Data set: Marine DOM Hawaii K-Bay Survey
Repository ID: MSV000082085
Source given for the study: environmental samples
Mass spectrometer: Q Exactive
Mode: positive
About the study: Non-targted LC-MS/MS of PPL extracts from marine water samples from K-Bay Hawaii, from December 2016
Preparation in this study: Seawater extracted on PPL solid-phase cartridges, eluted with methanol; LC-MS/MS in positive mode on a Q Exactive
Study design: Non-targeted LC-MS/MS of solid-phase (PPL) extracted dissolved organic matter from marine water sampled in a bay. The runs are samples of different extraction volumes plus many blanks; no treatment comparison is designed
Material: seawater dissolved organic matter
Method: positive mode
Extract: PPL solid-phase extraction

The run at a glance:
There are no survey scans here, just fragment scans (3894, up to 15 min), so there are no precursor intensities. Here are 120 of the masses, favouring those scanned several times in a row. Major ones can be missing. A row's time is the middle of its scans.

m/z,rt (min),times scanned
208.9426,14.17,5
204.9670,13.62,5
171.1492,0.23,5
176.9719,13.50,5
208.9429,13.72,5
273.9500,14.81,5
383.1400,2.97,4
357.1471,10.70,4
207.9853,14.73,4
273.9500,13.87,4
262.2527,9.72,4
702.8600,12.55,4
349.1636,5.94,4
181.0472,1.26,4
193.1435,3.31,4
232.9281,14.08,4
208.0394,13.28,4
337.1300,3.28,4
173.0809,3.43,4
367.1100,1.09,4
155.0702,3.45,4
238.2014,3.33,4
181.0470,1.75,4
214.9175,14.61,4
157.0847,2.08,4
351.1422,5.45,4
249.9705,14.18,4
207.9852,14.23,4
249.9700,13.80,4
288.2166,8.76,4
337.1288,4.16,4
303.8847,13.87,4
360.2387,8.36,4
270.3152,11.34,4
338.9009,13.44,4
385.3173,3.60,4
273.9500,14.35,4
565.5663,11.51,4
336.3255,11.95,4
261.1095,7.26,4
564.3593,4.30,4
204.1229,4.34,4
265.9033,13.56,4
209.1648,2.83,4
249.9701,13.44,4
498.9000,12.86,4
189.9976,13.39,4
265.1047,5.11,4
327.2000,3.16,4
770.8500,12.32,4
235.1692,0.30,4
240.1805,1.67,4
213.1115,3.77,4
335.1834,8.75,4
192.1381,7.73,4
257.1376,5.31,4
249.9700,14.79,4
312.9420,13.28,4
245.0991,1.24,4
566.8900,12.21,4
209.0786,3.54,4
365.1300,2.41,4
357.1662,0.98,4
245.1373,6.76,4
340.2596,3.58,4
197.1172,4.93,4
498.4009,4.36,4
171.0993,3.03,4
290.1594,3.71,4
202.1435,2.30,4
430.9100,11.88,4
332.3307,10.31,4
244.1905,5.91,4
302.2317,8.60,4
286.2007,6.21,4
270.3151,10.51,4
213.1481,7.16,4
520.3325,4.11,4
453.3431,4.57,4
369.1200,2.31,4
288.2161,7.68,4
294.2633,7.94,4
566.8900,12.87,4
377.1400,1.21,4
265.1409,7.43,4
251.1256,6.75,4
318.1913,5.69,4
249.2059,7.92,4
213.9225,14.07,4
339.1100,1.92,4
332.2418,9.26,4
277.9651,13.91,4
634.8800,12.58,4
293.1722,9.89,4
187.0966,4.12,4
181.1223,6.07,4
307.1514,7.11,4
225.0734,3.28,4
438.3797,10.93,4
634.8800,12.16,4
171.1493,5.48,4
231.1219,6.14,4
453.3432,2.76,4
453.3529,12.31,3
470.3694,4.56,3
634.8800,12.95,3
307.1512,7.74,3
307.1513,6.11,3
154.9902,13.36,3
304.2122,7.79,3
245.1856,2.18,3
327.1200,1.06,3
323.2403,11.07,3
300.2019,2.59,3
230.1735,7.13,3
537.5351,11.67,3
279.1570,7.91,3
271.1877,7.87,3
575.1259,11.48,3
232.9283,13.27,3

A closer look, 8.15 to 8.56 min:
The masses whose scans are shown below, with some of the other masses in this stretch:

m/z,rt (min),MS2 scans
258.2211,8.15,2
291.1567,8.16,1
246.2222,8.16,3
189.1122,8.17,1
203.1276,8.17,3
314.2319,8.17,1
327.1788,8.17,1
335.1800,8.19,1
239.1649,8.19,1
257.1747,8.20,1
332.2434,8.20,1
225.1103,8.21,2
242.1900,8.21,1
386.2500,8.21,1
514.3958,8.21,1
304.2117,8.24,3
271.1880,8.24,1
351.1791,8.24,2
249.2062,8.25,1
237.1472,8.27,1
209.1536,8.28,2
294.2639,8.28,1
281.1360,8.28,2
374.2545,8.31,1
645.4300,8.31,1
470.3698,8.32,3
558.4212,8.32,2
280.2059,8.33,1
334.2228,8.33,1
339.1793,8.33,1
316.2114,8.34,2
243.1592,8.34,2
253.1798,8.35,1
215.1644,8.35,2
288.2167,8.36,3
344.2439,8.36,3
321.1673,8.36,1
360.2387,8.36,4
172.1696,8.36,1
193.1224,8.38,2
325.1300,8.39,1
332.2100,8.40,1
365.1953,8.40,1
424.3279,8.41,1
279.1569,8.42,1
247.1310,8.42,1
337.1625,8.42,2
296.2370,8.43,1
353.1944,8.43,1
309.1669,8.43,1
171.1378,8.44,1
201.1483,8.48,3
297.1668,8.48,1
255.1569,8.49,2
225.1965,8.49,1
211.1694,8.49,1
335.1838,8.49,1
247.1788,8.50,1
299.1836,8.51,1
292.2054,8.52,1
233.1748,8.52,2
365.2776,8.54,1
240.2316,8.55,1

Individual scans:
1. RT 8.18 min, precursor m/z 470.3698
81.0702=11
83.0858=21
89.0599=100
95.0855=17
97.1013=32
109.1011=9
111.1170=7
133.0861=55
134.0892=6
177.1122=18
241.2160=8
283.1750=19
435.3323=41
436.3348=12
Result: C23H52NO8+; most likely C23H48O8 as [M+NH4]+. No structure assigned. (p = 0.96).
Structure candidates for C23H48O8 [M+NH4]+, most likely first:
- CCCCCCCCCC(O)COCCOCCOCCOCCOCCOCCO (0.26)
- OCCCCCCCCCCCOCCOCCOCCOCCOCCOCCO (in silico) (0.09)
- other (0.65)
Peak assignments:
- 81.0702 = C6H9+
- 83.0858 = C6H11+
- 89.0599 = C4H9O2+
- 95.0855 = C7H11+
- 97.1013 = C7H13+
- 109.1011 = C8H13+
- 111.1170 = C8H15+
- 133.0861 = C6H13O3+
- 177.1122 = C8H17O4+
- 241.2160 = C15H29O2+
- 283.1750 = C12H27O7+
- 435.3323 = C23H47O7+ (loss of H2O + NH3)

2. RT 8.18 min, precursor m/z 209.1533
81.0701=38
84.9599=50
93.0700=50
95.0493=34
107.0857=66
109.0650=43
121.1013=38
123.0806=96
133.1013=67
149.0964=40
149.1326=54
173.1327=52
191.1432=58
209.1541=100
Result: Ion formula C13H21O2+; adduct and structure open. (p = 1.00).
Peak assignments:
- 81.0701 = C6H9+
- 93.0700 = C7H9+
- 95.0493 = C6H7O+
- 107.0857 = C8H11+
- 109.0650 = C7H9O+
- 121.1013 = C9H13+ (loss of C4H8O2)
- 123.0806 = C8H11O+ (loss of C5H10O)
- 133.1013 = C10H13+ (loss of C3H8O2)
- 149.0964 = C10H13O+ (loss of C3H8O)
- 149.1326 = C11H17+ (loss of C2H4O2)
- 173.1327 = C13H17+ (loss of 2 H2O)
- 191.1432 = C13H19O+ (loss of H2O)
- 209.1541 = precursor

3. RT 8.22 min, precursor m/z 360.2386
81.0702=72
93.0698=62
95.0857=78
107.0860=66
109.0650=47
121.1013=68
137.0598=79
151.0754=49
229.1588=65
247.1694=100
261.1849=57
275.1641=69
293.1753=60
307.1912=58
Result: C18H34NO6+; most likely C18H30O6 as [M+NH4]+. No structure assigned. A better scan would help confirm this. (p = 0.87).
Peak assignments:
- 81.0702 = C6H9+
- 93.0698 = C7H9+
- 95.0857 = C7H11+
- 107.0860 = C8H11+
- 109.0650 = C7H9O+
- 121.1013 = C9H13+
- 137.0598 = C8H9O2+
- 151.0754 = C9H11O2+
- 229.1588 = C16H21O+
- 247.1694 = C16H23O2+
- 261.1849 = C17H25O2+
- 275.1641 = C17H23O3+
- 293.1753 = C17H25O4+
- 307.1912 = C18H27O4+ (loss of 2 H2O + NH3)

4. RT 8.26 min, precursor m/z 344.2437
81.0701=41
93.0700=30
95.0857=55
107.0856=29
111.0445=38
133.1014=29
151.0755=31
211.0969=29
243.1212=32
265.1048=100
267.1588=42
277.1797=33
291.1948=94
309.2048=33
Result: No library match. No formula scored well. By mass alone: 133.1014 C10H13+, 111.0445 C6H7O2+, 107.0856 C8H11+, 95.0857 C7H11+, 93.0700 C7H9+, 81.0701 C6H9+.

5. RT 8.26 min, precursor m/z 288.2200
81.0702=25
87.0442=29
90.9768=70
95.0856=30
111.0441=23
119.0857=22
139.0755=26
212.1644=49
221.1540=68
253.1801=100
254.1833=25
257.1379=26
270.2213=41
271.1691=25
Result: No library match. No formula scored well. By mass alone: 95.0856 C7H11+, 87.0442 C4H7O2+, 81.0702 C6H9+.

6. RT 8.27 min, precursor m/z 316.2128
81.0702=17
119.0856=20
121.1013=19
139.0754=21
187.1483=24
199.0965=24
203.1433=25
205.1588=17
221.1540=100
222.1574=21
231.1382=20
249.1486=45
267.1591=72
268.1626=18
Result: C16H30NO5+; most likely C16H26O5 as [M+NH4]+. No structure assigned. (p = 0.96).
Peak assignments:
- 81.0702 = C6H9+
- 119.0856 = C9H11+
- 121.1013 = C9H13+
- 139.0754 = C8H11O2+
- 187.1483 = C14H19+
- 199.0965 = C10H15O4+
- 203.1433 = C14H19O+
- 205.1588 = C14H21O+
- 221.1540 = C14H21O2+
- 231.1382 = C15H19O2+
- 249.1486 = C15H21O3+
- 267.1591 = C15H23O4+

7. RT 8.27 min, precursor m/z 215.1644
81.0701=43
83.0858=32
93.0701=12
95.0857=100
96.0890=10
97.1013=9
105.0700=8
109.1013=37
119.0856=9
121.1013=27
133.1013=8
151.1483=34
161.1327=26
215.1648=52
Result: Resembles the [M+H-H2O]+ spectrum of Brassylic acid (O=C(O)CCCCCCCCCCCC(=O)O, m/z 227.1642); the precursor differs by -C. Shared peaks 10, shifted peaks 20. Ion formula C12H23O3+. The formula is firmer than the structure.
Peak assignments:
- 81.0701 = C6H9+
- 83.0858 = C6H11+
- 93.0701 = C7H9+
- 95.0857 = C7H11+
- 97.1013 = C7H13+
- 105.0700 = C8H9+
- 109.1013 = C8H13+
- 119.0856 = C9H11+
- 121.1013 = C9H13+
- 133.1013 = C10H13+
- 151.1483 = C11H19+ (loss of CH2O2 + H2O)
- 161.1327 = C12H17+ (loss of 3 H2O)
- 215.1648 = precursor

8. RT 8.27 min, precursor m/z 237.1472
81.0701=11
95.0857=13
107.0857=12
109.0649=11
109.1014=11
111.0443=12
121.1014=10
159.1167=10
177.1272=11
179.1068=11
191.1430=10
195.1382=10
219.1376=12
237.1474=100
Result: Ion formula C12H22NaO3+; adduct and structure open. This ion alone may not settle the call. (p = 0.98).
Peak assignments:
- 81.0701 = C6H9+
- 95.0857 = C7H11+
- 107.0857 = C8H11+
- 109.0649 = C7H9O+
- 109.1014 = C8H13+
- 111.0443 = C6H7O2+
- 121.1014 = C9H13+
- 159.1167 = C12H15+
- 177.1272 = C12H17O+
- 195.1382 = C12H19O2+
- 237.1474 = precursor

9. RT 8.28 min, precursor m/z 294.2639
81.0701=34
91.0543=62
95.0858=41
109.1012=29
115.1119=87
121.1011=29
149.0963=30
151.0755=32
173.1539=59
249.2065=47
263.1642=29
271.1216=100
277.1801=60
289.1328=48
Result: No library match. No formula scored well. Neutral losses: C2H7N to 249.2065. By mass alone: 91.0543 C7H7+, 81.0701 C6H9+. Commonly read as 91.0543 (benzyl or tropylium), though other structures fit.

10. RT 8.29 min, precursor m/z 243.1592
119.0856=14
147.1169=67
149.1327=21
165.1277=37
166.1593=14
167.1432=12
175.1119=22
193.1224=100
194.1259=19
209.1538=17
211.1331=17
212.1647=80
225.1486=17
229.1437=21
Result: C13H23O4+; most likely C13H22O4 as [M+H]+. No structure assigned. (p = 0.94).
Peak assignments:
- 119.0856 = C9H11+
- 147.1169 = C11H15+
- 149.1327 = C11H17+ (loss of C2H6O4)
- 165.1277 = C11H17O+ (loss of C2H6O3)
- 167.1432 = C11H19O+ (loss of C2H4O3)
- 175.1119 = C12H15O+
- 193.1224 = C12H17O2+
- 211.1331 = C12H19O3+ (loss of CH4O)
- 225.1486 = C13H21O3+ (loss of H2O)
- 229.1437 = C12H21O4+ (loss of CH2)

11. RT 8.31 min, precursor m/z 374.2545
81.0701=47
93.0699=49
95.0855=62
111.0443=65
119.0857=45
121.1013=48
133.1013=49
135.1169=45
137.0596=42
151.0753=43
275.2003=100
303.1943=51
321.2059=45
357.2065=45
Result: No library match. Ranked ion formulas (unconfirmed): C19H36NO6+ 0.68. Under C19H36NO6+: assigned ions: 321.2059 C19H29O4+, 303.1943 C19H27O3+, 275.2003 C18H27O2+, 151.0753 C9H11O2+, 137.0596 C8H9O2+, 135.1169 C10H15+, 133.1013 C10H13+, 121.1013 C9H13+, 119.0857 C9H11+, 111.0443 C6H7O2+, 95.0855 C7H11+, 93.0699 C7H9+, 81.0701 C6H9+.

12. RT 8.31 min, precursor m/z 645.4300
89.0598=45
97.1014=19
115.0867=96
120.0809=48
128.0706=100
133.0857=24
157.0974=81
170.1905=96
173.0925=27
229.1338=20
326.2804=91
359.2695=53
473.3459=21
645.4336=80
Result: C34H57N6O6+; most likely C34H56N6O6 as [M+H]+. No structure assigned. (p = 0.97). Class: Carboxylic acids and derivatives.
Peak assignments:
- 97.1014 = C7H13+
- 115.0867 = C5H11N2O+
- 120.0809 = C8H10N+
- 128.0706 = C6H10NO2+
- 157.0974 = C7H13N2O2+
- 170.1905 = C11H24N+
- 173.0925 = C7H13N2O3+
- 229.1338 = C14H17N2O+
- 326.2804 = C18H36N3O2+
- 359.2695 = C22H35N2O2+
- 473.3459 = C22H45N6O5+
- 645.4336 = precursor

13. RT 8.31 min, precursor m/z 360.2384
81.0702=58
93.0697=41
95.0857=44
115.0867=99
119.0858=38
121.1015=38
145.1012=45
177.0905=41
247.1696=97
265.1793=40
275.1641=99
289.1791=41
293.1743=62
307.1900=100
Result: C18H34NO6+; most likely C18H30O6 as [M+NH4]+. No structure assigned. A better scan would help confirm this. (p = 0.84).
Peak assignments:
- 81.0702 = C6H9+
- 93.0697 = C7H9+
- 95.0857 = C7H11+
- 119.0858 = C9H11+
- 121.1015 = C9H13+
- 145.1012 = C11H13+
- 177.0905 = C11H13O2+
- 247.1696 = C16H23O2+
- 265.1793 = C16H25O3+
- 275.1641 = C17H23O3+
- 289.1791 = C18H25O3+
- 293.1743 = C17H25O4+
- 307.1900 = C18H27O4+ (loss of 2 H2O + NH3)

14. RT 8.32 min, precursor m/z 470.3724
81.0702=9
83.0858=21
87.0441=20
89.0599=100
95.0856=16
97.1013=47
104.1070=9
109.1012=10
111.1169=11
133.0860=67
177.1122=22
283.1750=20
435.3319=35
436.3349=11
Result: C23H52NO8+; most likely C23H48O8 as [M+NH4]+. No structure assigned. (p = 0.96).
Structure candidates for C23H48O8 [M+NH4]+, most likely first:
- CCCCCCCCCC(O)COCCOCCOCCOCCOCCOCCO (0.26)
- OCCCCCCCCCCCOCCOCCOCCOCCOCCOCCO (in silico) (0.09)
- other (0.65)
Peak assignments:
- 81.0702 = C6H9+
- 83.0858 = C6H11+
- 87.0441 = C4H7O2+
- 89.0599 = C4H9O2+
- 95.0856 = C7H11+
- 97.1013 = C7H13+
- 109.1012 = C8H13+
- 111.1169 = C8H15+
- 133.0860 = C6H13O3+
- 177.1122 = C8H17O4+
- 283.1750 = C12H27O7+
- 435.3319 = C23H47O7+ (loss of H2O + NH3)

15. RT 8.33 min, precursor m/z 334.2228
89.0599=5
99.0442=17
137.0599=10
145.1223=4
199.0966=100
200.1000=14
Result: Best ion formula, uncertain: C16H32NO6+. This ion alone may not settle the call. Some main peaks are unassigned, so the spectrum may be mixed.

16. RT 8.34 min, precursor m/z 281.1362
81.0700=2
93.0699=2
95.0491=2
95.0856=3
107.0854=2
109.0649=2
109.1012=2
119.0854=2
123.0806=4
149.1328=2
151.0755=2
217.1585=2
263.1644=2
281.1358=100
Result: Best ion formula, uncertain: C13H22NaO5+. This spectrum alone may not be enough to confirm it. (p = 0.53).
Peak assignments:
- 81.0700 = C6H9+
- 93.0699 = C7H9+
- 95.0491 = C6H7O+
- 95.0856 = C7H11+
- 107.0854 = C8H11+
- 109.0649 = C7H9O+
- 109.1012 = C8H13+
- 119.0854 = C9H11+
- 123.0806 = C8H11O+
- 149.1328 = C11H17+
- 151.0755 = C9H11O2+
- 281.1358 = precursor

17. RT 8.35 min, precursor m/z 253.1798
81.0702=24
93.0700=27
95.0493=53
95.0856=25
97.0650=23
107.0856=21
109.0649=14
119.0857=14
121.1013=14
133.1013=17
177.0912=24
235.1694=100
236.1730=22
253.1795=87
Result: Ion formula C15H25O3+; adduct and structure open. (p = 1.00).
Peak assignments:
- 81.0702 = C6H9+
- 93.0700 = C7H9+
- 95.0493 = C6H7O+
- 95.0856 = C7H11+
- 97.0650 = C6H9O+
- 107.0856 = C8H11+
- 109.0649 = C7H9O+
- 119.0857 = C9H11+
- 121.1013 = C9H13+
- 133.1013 = C10H13+
- 235.1694 = C15H23O2+ (loss of H2O)
- 253.1795 = precursor

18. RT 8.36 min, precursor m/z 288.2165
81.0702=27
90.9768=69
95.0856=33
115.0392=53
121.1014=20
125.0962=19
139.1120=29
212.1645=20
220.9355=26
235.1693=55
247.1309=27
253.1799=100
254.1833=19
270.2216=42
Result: Best ion formula, uncertain: C15H30NO4+. (p = 0.88).
Peak assignments:
- 81.0702 = C6H9+
- 95.0856 = C7H11+
- 115.0392 = C5H7O3+
- 121.1014 = C9H13+
- 125.0962 = C8H13O+
- 139.1120 = C9H15O+
- 212.1645 = C12H22NO2+ (loss of C3H8O2)
- 235.1693 = C15H23O2+ (loss of 2 H2O + NH3)
- 253.1799 = C15H25O3+ (loss of H2O + NH3)

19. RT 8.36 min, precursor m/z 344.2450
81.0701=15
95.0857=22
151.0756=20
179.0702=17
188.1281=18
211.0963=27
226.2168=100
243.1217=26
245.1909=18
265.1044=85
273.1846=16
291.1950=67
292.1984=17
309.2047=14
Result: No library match. No formula scored well. By mass alone: 95.0857 C7H11+, 81.0701 C6H9+.

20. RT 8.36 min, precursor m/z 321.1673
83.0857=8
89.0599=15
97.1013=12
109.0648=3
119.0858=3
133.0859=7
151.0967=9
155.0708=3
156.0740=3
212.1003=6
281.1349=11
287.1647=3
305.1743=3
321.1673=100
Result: Best ion formula, uncertain: C16H26NaO5+. (p = 0.85).
Peak assignments:
- 83.0857 = C6H11+
- 89.0599 = C4H9O2+
- 97.1013 = C7H13+
- 109.0648 = C7H9O+
- 119.0858 = C9H11+
- 133.0859 = C6H13O3+
- 151.0967 = C6H15O4+
- 155.0708 = C8H11O3+
- 281.1349 = C13H22NaO5+ (loss of C3H4)
- 321.1673 = precursor

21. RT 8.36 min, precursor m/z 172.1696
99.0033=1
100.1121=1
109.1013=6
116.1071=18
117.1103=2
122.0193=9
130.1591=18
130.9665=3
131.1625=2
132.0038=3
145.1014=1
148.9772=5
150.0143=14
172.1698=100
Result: Best ion formula, uncertain: C10H22NO+. (p = 0.65).
Structure candidates for C10H21NO [M+H]+, most likely first:
- N,N-Dibutylacetamide, CCCCN(CCCC)C(C)=O (0.18)
- other (0.82)
Peak assignments:
- 100.1121 = C6H14N+ (loss of C4H8O)
- 109.1013 = C8H13+
- 116.1071 = C6H14NO+ (loss of C4H8)
- 130.1591 = C8H20N+ (loss of C2H2O)
- 172.1698 = precursor

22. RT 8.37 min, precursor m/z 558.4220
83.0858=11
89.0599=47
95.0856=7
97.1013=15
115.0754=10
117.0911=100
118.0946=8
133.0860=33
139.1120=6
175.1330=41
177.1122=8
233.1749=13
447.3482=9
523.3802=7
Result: [M+NH4]+ of C27H56O10; a weak lead is PPG (9), CC(O)COC(C)COC(C)COC(C)COC(C)COC(C)COC(C)COC(C)COC(C)CO or something close to it. (p = 0.60).
Structure candidates for C27H56O10 [M+NH4]+, most likely first:
- PPG (9), CC(O)COC(C)COC(C)COC(C)COC(C)COC(C)COC(C)COC(C)COC(C)CO (0.35)
- other (0.65)
Peak assignments:
- 83.0858 = C6H11+
- 89.0599 = C4H9O2+
- 95.0856 = C7H11+
- 97.1013 = C7H13+
- 115.0754 = C6H11O2+
- 117.0911 = C6H13O2+
- 133.0860 = C6H13O3+
- 139.1120 = C9H15O+
- 175.1330 = C9H19O3+
- 177.1122 = C8H17O4+
- 233.1749 = C12H25O4+

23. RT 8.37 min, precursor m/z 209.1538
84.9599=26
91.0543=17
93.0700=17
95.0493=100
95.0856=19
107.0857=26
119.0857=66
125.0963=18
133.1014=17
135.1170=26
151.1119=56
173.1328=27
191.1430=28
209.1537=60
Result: Ion formula C13H21O2+; adduct and structure open. (p = 1.00).
Peak assignments:
- 91.0543 = C7H7+
- 93.0700 = C7H9+
- 95.0493 = C6H7O+
- 95.0856 = C7H11+
- 107.0857 = C8H11+
- 119.0857 = C9H11+ (loss of C4H10O2)
- 125.0963 = C8H13O+ (loss of C5H8O)
- 133.1014 = C10H13+ (loss of C3H8O2)
- 135.1170 = C10H15+ (loss of C3H6O2)
- 151.1119 = C10H15O+ (loss of C3H6O)
- 173.1328 = C13H17+ (loss of 2 H2O)
- 191.1430 = C13H19O+ (loss of H2O)
- 209.1537 = precursor

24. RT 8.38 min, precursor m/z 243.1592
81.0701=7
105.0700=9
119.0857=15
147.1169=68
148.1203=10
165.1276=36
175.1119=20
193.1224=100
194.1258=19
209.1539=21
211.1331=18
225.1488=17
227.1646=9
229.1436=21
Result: Ion formula C13H23O4+; adduct and structure open. (p = 1.00).
Peak assignments:
- 81.0701 = C6H9+
- 105.0700 = C8H9+
- 119.0857 = C9H11+
- 147.1169 = C11H15+
- 165.1276 = C11H17O+ (loss of C2H6O3)
- 175.1119 = C12H15O+
- 193.1224 = C12H17O2+
- 211.1331 = C12H19O3+ (loss of CH4O)
- 225.1488 = C13H21O3+ (loss of H2O)
- 229.1436 = C12H21O4+ (loss of CH2)

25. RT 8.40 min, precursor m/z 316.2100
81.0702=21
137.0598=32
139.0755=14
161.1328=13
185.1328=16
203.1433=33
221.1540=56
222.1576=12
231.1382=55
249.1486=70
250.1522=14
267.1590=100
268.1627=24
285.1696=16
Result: C16H30NO5+; most likely C16H26O5 as [M+NH4]+. No structure assigned. (p = 0.96).
Peak assignments:
- 81.0702 = C6H9+
- 137.0598 = C8H9O2+
- 139.0755 = C8H11O2+
- 161.1328 = C12H17+
- 185.1328 = C14H17+
- 203.1433 = C14H19O+
- 221.1540 = C14H21O2+
- 231.1382 = C15H19O2+
- 249.1486 = C15H21O3+
- 267.1590 = C15H23O4+
- 285.1696 = C15H25O5+ (loss of CH5N)

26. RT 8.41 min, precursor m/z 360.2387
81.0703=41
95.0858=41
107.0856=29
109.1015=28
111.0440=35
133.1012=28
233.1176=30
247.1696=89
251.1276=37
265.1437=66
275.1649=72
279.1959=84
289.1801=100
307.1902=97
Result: C18H34NO6+; most likely C18H30O6 as [M+NH4]+. No structure assigned. (p = 0.93).
Peak assignments:
- 81.0703 = C6H9+
- 95.0858 = C7H11+
- 107.0856 = C8H11+
- 109.1015 = C8H13+
- 111.0440 = C6H7O2+
- 133.1012 = C10H13+
- 247.1696 = C16H23O2+
- 265.1437 = C15H21O4+
- 275.1649 = C17H23O3+
- 279.1959 = C17H27O3+
- 289.1801 = C18H25O3+
- 307.1902 = C18H27O4+ (loss of 2 H2O + NH3)

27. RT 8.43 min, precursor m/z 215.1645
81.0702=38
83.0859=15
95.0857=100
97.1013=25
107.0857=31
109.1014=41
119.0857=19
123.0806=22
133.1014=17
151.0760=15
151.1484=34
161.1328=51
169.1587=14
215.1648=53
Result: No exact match. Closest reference: Brassylic acid, O=C(O)CCCCCCCCCCCC(=O)O ([M+H-H2O]+ 227.1642), shifted by -12.0000 (-C). 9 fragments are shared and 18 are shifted. Ion formula C12H23O3+. The scaffold is a hypothesis.
Peak assignments:
- 81.0702 = C6H9+
- 83.0859 = C6H11+
- 95.0857 = C7H11+
- 97.1013 = C7H13+
- 107.0857 = C8H11+
- 109.1014 = C8H13+
- 119.0857 = C9H11+
- 133.1014 = C10H13+
- 151.1484 = C11H19+ (loss of CH2O2 + H2O)
- 161.1328 = C12H17+ (loss of 3 H2O)
- 169.1587 = C11H21O+ (loss of CH2O2)
- 215.1648 = precursor

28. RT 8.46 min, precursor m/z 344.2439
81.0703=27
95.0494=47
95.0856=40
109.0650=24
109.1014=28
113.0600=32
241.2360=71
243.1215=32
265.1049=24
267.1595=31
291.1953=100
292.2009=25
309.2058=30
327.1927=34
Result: Best ion formula, uncertain: C18H34NO5+. (p = 0.57).
Peak assignments:
- 81.0703 = C6H9+
- 95.0494 = C6H7O+
- 95.0856 = C7H11+
- 109.0650 = C7H9O+
- 109.1014 = C8H13+
- 113.0600 = C6H9O2+
- 243.1215 = C12H19O5+
- 267.1595 = C15H23O4+
- 291.1953 = C18H27O3+ (loss of 2 H2O + NH3)
- 309.2058 = C18H29O4+ (loss of H2O + NH3)

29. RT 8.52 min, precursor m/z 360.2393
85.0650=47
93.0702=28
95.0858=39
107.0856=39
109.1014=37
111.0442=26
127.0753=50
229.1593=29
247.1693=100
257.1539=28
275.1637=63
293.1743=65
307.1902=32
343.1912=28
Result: C18H34NO6+; most likely C18H30O6 as [M+NH4]+. No structure assigned. A better scan would help confirm this. (p = 0.85).
Peak assignments:
- 85.0650 = C5H9O+
- 93.0702 = C7H9+
- 95.0858 = C7H11+
- 107.0856 = C8H11+
- 109.1014 = C8H13+
- 111.0442 = C6H7O2+
- 127.0753 = C7H11O2+
- 229.1593 = C16H21O+
- 247.1693 = C16H23O2+
- 257.1539 = C17H21O2+
- 275.1637 = C17H23O3+
- 293.1743 = C17H25O4+
- 307.1902 = C18H27O4+ (loss of 2 H2O + NH3)

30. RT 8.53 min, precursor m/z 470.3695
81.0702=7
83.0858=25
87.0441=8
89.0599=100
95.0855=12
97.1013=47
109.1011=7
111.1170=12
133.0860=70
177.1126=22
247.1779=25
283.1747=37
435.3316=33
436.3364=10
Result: Ion formula C23H52NO8+; adduct and structure open. (p = 0.99).
Peak assignments:
- 81.0702 = C6H9+
- 83.0858 = C6H11+
- 87.0441 = C4H7O2+
- 89.0599 = C4H9O2+
- 95.0855 = C7H11+
- 97.1013 = C7H13+
- 109.1011 = C8H13+
- 111.1170 = C8H15+
- 133.0860 = C6H13O3+
- 177.1126 = C8H17O4+
- 283.1747 = C12H27O7+
- 435.3316 = C23H47O7+ (loss of H2O + NH3)

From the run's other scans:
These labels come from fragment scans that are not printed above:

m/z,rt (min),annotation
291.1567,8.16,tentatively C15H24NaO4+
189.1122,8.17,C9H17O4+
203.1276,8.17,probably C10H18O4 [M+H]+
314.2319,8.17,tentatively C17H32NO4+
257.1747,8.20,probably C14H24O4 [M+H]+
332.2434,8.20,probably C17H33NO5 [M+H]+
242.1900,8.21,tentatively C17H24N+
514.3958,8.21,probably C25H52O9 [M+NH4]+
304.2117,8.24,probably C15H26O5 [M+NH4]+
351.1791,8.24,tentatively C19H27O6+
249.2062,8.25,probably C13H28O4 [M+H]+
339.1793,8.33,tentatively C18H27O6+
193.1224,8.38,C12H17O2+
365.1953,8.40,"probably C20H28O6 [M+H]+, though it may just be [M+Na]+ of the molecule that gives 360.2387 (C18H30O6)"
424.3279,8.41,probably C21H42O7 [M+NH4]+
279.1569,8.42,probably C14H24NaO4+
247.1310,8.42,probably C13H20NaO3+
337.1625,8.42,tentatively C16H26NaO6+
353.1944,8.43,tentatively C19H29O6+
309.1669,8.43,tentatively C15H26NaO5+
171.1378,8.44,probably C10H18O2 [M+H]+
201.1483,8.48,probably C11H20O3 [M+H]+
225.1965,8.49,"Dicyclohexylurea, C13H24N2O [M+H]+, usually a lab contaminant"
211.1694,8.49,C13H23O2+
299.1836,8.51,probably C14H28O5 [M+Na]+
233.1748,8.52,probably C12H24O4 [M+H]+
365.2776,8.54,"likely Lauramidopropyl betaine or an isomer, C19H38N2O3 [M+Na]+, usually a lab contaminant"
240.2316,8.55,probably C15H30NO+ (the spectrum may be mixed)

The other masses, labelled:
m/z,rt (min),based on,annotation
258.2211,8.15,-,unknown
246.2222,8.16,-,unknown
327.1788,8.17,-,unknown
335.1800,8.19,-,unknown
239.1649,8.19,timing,probably [M+H-H2O]+ of the molecule that gives 257.1747 (C14H24O4)
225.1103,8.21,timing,probably [M+Na]+ of the molecule that gives 203.1276 (C10H18O4)
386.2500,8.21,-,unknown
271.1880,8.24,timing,probably [M+Na]+ of the molecule that gives 249.2062 (C13H28O4)
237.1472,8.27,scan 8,probably C12H22NaO3+
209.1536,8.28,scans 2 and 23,C13H21O2+
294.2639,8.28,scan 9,unknown
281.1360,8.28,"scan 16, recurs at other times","tentatively C13H22NaO5+ (perhaps background, or a peak's tail)"
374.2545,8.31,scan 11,unknown
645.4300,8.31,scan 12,probably C34H56N6O6 [M+H]+
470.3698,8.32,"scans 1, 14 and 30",probably C23H48O8 [M+NH4]+
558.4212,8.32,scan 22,"tentatively PPG (9) or an isomer, C27H56O10 [M+NH4]+, usually a lab contaminant"
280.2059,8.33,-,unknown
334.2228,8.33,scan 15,tentatively C16H32NO6+ (the spectrum may be mixed)
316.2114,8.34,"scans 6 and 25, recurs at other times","probably C16H26O5 [M+NH4]+ (perhaps background, or a peak's tail)"
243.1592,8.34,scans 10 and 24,probably C13H22O4 [M+H]+
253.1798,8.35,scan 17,C15H25O3+
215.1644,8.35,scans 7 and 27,C12H23O3+
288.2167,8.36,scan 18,tentatively C15H30NO4+
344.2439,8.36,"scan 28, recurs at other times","tentatively C18H34NO5+ (perhaps background, or a peak's tail)"
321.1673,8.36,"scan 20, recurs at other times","tentatively C16H26NaO5+ (perhaps background, or a peak's tail)"
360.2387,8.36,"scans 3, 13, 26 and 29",probably C18H30O6 [M+NH4]+
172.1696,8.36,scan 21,tentatively C10H22NO+
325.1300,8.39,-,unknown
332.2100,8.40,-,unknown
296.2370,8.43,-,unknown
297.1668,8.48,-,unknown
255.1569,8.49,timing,probably [M+Na]+ of the molecule that gives 233.1748 (C12H24O4)
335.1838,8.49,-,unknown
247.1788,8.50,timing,"probably [M+Na]+ of the molecule that gives 225.1965 (Dicyclohexylurea), usually a lab contaminant"
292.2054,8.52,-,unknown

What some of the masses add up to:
- At 8.17 min, 2 masses probably come from one molecule, C10H18O4: 203.1276 [M+H]+ and 225.1103 [M+Na]+.
- At 8.20 min, 2 masses probably come from one molecule, C14H24O4: 257.1747 [M+H]+ and 239.1649 [M+H-H2O]+.
- At 8.25 min, 2 masses probably come from one molecule, C13H28O4: 249.2062 [M+H]+ and 271.1880 [M+Na]+.
- At 8.49 min, 2 masses probably come from one molecule, Dicyclohexylurea (C13H24N2O), usually a lab contaminant: 225.1965 [M+H]+ and 247.1788 [M+Na]+.
- At 8.52 min, 2 masses probably come from one molecule, C12H24O4: 233.1748 [M+H]+ and 255.1569 [M+Na]+.